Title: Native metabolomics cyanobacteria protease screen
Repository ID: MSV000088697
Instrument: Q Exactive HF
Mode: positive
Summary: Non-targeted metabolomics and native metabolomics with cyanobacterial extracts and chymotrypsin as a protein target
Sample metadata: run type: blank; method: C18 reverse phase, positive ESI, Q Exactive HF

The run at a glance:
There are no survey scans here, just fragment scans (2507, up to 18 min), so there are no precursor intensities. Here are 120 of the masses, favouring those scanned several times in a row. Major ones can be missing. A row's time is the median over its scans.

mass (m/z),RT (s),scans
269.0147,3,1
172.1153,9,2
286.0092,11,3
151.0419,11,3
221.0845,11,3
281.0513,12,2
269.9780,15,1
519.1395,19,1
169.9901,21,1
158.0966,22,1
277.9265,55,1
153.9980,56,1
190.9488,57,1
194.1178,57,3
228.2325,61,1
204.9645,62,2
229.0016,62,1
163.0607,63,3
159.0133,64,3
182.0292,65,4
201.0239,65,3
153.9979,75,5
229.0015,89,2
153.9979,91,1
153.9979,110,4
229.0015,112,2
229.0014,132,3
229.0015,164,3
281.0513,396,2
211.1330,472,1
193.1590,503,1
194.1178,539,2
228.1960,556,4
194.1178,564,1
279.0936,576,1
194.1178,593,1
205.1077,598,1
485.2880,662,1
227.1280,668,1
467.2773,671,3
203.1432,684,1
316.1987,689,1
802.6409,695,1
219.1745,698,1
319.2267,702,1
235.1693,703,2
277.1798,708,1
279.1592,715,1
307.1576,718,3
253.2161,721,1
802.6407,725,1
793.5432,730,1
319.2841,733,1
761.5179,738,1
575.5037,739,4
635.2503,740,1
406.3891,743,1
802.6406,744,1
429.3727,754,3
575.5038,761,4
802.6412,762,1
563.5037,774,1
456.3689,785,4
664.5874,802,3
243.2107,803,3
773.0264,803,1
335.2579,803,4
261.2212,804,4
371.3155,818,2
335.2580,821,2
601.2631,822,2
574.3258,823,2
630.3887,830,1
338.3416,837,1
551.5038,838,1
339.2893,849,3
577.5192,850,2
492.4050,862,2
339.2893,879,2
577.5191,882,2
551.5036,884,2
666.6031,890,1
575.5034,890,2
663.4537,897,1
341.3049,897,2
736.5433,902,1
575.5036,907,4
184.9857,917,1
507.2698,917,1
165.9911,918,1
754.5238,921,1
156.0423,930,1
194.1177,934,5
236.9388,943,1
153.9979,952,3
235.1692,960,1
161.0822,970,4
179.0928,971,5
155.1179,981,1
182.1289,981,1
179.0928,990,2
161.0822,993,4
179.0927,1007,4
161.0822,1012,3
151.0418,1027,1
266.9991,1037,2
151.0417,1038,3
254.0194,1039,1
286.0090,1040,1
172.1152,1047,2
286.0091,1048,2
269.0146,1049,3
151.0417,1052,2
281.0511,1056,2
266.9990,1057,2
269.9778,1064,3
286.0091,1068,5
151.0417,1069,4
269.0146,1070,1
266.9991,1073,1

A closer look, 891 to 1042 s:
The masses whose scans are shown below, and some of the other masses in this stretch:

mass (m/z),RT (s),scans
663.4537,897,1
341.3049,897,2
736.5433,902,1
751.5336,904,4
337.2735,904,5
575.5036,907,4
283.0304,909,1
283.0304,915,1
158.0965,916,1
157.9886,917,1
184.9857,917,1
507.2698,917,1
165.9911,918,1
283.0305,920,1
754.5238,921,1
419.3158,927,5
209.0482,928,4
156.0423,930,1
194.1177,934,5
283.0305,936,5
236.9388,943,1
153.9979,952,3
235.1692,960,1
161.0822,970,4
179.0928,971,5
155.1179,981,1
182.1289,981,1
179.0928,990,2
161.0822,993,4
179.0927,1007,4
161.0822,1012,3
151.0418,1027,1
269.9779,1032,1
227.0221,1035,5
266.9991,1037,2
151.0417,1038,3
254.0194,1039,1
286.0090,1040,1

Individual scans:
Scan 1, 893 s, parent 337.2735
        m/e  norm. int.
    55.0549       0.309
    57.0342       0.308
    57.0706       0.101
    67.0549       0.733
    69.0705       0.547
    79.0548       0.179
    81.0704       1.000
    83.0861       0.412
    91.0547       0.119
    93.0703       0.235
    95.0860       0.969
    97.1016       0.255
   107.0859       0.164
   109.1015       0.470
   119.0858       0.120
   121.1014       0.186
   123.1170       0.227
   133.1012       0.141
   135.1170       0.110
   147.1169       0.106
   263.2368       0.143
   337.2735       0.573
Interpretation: The ion is C21H37O3+. Confidence 1.00.
Annotated peaks: 337.2735 C21H37O3+ (precursor) | 263.2368 C18H31O+ | 147.1169 C11H15+ | 135.1170 C10H15+ | 133.1012 C10H13+ | 123.1170 C9H15+ | 121.1014 C9H13+ | 119.0858 C9H11+ | 109.1015 C8H13+ | 107.0859 C8H11+ | 97.1016 C7H13+ | 95.0860 C7H11+ | 93.0703 C7H9+ | 91.0547 C7H7+ | 83.0861 C6H11+ | 81.0704 C6H9+ | 79.0548 C6H7+ | 69.0705 C5H9+ | 67.0549 C5H7+ | 57.0706 C4H9+ | 57.0342 C3H5O+ | 55.0549 C4H7+

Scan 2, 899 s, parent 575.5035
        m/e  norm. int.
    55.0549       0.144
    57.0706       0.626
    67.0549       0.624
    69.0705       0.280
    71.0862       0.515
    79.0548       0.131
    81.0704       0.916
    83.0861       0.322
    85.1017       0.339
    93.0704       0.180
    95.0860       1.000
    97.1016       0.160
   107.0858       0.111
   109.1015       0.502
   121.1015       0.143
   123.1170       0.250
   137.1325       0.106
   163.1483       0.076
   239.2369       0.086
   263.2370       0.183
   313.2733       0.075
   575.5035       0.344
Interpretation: C37H67O4+; most likely C37H68O5 as [M+H-H2O]+. No structure assigned. Confidence 0.95. Likely class: Glycerolipids.
Annotated peaks: 575.5035 C37H67O4+ (precursor) | 263.2370 C18H31O+ | 239.2369 C16H31O+ | 163.1483 C12H19+ | 137.1325 C10H17+ | 123.1170 C9H15+ | 121.1015 C9H13+ | 109.1015 C8H13+ | 107.0858 C8H11+ | 97.1016 C7H13+ | 95.0860 C7H11+ | 93.0704 C7H9+ | 85.1017 C6H13+ | 83.0861 C6H11+ | 81.0704 C6H9+ | 79.0548 C6H7+ | 71.0862 C5H11+ | 69.0705 C5H9+ | 67.0549 C5H7+ | 57.0706 C4H9+ | 55.0549 C4H7+

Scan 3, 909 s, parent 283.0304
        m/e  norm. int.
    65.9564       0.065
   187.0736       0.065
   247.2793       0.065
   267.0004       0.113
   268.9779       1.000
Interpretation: Likely inorganic or metal-containing ion. A better scan would help confirm this. Confidence 0.78.

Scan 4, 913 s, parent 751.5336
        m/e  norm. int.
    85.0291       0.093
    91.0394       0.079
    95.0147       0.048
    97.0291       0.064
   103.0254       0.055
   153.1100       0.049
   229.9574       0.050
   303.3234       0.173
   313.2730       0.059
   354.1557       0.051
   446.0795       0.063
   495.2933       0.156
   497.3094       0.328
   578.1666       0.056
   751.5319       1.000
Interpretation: Fragments with one fitting formula: 97.0291 C5H5O2+, 91.0394 C3H7O3+, 85.0291 C4H5O2+. Formula: undetermined. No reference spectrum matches.

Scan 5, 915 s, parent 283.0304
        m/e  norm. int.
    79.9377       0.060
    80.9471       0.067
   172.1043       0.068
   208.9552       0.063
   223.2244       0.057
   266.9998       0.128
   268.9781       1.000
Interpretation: Likely inorganic or metal-containing ion. Confidence 0.65.

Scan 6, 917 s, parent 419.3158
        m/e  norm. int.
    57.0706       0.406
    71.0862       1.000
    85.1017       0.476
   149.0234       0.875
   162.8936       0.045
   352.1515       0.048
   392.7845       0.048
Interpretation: Candidate ion formulas, none certain: C26H43O4+ 0.81. Top candidate: [M+H]+ of C26H42O4. If C26H43O4+: fragment formulas: 149.0234 C8H5O3+, 85.1017 C6H13+, 71.0862 C5H11+, 57.0706 C4H9+. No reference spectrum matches.

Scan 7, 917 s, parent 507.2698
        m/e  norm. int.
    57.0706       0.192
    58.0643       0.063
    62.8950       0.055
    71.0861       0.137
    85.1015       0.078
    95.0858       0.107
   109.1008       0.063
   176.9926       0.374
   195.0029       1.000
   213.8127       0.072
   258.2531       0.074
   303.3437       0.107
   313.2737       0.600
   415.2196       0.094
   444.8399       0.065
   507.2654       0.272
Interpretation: Probably LPG 16:0, C22H45O9P, as [M+Na]+. Confidence 0.85.
Annotated peaks: 507.2654 C22H45NaO9P+ (precursor) | 195.0029 C3H9NaO6P+ | 176.9926 C3H7NaO5P+ | 109.1008 C8H13+ | 95.0858 C7H11+ | 85.1015 C6H13+ | 71.0861 C5H11+ | 57.0706 C4H9+

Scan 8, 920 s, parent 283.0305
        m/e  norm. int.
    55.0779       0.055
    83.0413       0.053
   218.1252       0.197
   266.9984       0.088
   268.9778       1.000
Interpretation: Likely inorganic or metal-containing ion. A better scan would help confirm this. Confidence 0.78.

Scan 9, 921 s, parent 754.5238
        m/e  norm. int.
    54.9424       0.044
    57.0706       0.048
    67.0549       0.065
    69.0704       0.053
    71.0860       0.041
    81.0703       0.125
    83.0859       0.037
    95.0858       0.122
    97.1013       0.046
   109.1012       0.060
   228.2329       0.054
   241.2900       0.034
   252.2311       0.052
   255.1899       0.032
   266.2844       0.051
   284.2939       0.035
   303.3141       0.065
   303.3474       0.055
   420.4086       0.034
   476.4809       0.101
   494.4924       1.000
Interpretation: Tentative composition C38H77NO11P+.

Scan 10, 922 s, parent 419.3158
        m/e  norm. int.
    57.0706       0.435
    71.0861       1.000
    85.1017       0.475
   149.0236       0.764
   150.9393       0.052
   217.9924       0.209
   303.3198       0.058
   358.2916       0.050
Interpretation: Candidate ion formulas, none certain: C26H43O4+ 0.81. Top candidate: [M+H]+ of C26H42O4. If C26H43O4+: fragments: 149.0236 C8H5O3+, 85.1017 C6H13+, 71.0861 C5H11+, 57.0706 C4H9+. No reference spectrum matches.

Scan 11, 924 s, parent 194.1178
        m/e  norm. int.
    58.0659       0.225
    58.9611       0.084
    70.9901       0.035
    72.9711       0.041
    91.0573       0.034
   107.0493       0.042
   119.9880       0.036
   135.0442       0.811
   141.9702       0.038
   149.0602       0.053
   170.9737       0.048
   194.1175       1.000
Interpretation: [M]+ of C11H16NO2; a weak lead is (4-carboxyphenyl)methyl-trimethylazanium, C[N+](C)(C)Cc1ccc(C(=O)O)cc1 or something close to it. Confidence 0.52.
Annotated peaks: 194.1175 C11H16NO2+ (precursor) | 149.0602 C9H9O2+ | 135.0442 C8H7O2+ | 107.0493 C7H7O+ | 58.0659 C3H8N+
Candidates for C11H16NO2 [M]+, with the chance of each: (4-carboxyphenyl)methyl-trimethylazanium, C[N+](C)(C)Cc1ccc(C(=O)O)cc1: 44% | (3-carboxyphenyl)methyl-trimethylazanium, C[N+](C)(C)Cc1cccc(C(=O)O)c1: 6% | not listed: 50%

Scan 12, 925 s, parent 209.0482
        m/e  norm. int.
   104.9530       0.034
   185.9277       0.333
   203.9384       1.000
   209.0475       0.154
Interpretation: Likely inorganic or metal-containing ion. A better scan would help confirm this. Confidence 0.78.

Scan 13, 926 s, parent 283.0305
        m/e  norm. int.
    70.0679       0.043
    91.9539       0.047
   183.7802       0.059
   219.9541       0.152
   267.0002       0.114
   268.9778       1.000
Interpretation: Likely inorganic or metal-containing ion. Confidence 0.65.

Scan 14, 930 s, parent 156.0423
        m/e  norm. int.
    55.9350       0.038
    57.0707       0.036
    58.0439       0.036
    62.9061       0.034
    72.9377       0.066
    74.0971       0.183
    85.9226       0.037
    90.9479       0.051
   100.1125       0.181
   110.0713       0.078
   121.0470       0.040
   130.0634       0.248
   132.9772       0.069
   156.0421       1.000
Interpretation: Formula: undetermined. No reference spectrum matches.

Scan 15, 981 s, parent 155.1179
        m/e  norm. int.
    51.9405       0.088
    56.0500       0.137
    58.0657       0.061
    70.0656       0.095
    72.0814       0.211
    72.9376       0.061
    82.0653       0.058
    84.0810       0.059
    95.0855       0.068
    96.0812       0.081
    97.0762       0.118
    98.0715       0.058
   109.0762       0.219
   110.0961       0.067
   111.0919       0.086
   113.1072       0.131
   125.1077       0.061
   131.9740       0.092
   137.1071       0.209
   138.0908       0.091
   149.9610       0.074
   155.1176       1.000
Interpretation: The ion is C8H15N2O+. Confidence 0.96.
Annotated peaks: 155.1176 C8H15N2O+ (precursor) | 138.0908 C8H12NO+ | 137.1071 C8H13N2+ | 125.1077 C7H13N2+ | 113.1072 C6H13N2+ | 111.0919 C6H11N2+ | 110.0961 C7H12N+ | 109.0762 C6H9N2+ | 97.0762 C5H9N2+ | 96.0812 C6H10N+ | 95.0855 C7H11+ | 84.0810 C5H10N+ | 82.0653 C5H8N+ | 72.0814 C4H10N+ | 70.0656 C4H8N+ | 58.0657 C3H8N+ | 56.0500 C3H6N+

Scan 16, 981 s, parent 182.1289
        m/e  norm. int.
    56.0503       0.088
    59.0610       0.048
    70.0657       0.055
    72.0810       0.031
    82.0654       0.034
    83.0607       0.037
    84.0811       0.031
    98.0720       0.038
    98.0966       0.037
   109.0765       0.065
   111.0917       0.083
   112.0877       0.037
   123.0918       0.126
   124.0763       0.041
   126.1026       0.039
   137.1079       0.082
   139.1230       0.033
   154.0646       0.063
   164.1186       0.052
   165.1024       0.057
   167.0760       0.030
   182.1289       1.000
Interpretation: The ion is C9H16N3O+. Confidence 0.98.
Annotated peaks: 182.1289 C9H16N3O+ (precursor) | 165.1024 C9H13N2O+ | 164.1186 C9H14N3+ | 139.1230 C8H15N2+ | 137.1079 C8H13N2+ | 126.1026 C6H12N3+ | 124.0763 C7H10NO+ | 123.0918 C7H11N2+ | 112.0877 C5H10N3+ | 111.0917 C6H11N2+ | 109.0765 C6H9N2+ | 98.0966 C6H12N+ | 98.0720 C4H8N3+ | 84.0811 C5H10N+ | 83.0607 C4H7N2+ | 82.0654 C5H8N+ | 72.0810 C4H10N+ | 70.0657 C4H8N+ | 59.0610 C2H7N2+ | 56.0503 C3H6N+

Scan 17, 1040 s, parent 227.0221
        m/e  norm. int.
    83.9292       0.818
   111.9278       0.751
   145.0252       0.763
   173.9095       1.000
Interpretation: Likely inorganic or metal-containing ion. Confidence 0.65.

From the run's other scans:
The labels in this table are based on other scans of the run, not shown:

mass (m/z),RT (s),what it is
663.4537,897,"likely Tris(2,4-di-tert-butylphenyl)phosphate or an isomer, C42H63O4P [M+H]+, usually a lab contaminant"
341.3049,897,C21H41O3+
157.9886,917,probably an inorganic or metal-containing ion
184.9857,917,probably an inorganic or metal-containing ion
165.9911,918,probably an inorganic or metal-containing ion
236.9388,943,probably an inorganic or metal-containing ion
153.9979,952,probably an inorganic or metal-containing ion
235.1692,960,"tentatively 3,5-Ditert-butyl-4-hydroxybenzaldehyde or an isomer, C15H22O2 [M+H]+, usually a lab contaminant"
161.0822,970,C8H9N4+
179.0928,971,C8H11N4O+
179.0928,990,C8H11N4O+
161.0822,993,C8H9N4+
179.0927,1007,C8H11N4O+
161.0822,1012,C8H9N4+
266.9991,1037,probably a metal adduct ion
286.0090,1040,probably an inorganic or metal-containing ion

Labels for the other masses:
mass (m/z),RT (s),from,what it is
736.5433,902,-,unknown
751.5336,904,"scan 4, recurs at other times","unknown (perhaps background, or a peak's tail)"
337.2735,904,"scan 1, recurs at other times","C21H37O3+ (perhaps background, or a peak's tail)"
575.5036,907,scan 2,probably C37H68O5 [M+H-H2O]+
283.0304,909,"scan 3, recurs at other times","probably an inorganic or metal-containing ion (perhaps background, or a peak's tail)"
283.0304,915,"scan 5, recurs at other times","probably an inorganic or metal-containing ion (perhaps background, or a peak's tail)"
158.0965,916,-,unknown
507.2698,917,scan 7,"likely LPG 16:0, C22H45O9P [M+Na]+"
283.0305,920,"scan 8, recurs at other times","probably an inorganic or metal-containing ion (perhaps background, or a peak's tail)"
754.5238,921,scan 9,tentatively C38H77NO11P+
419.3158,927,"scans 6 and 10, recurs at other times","unknown (perhaps background, or a peak's tail)"
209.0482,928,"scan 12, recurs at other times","probably an inorganic or metal-containing ion (perhaps background, or a peak's tail)"
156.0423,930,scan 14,unknown
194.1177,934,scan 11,"tentatively (4-carboxyphenyl)methyl-trimethylazanium or an isomer, C11H16NO2 [M]+, usually a lab contaminant"
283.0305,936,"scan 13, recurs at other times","probably an inorganic or metal-containing ion (perhaps background, or a peak's tail)"
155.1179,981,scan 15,C8H15N2O+
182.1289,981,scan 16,C9H16N3O+
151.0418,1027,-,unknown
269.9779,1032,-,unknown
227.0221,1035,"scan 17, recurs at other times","probably an inorganic or metal-containing ion (perhaps background, or a peak's tail)"
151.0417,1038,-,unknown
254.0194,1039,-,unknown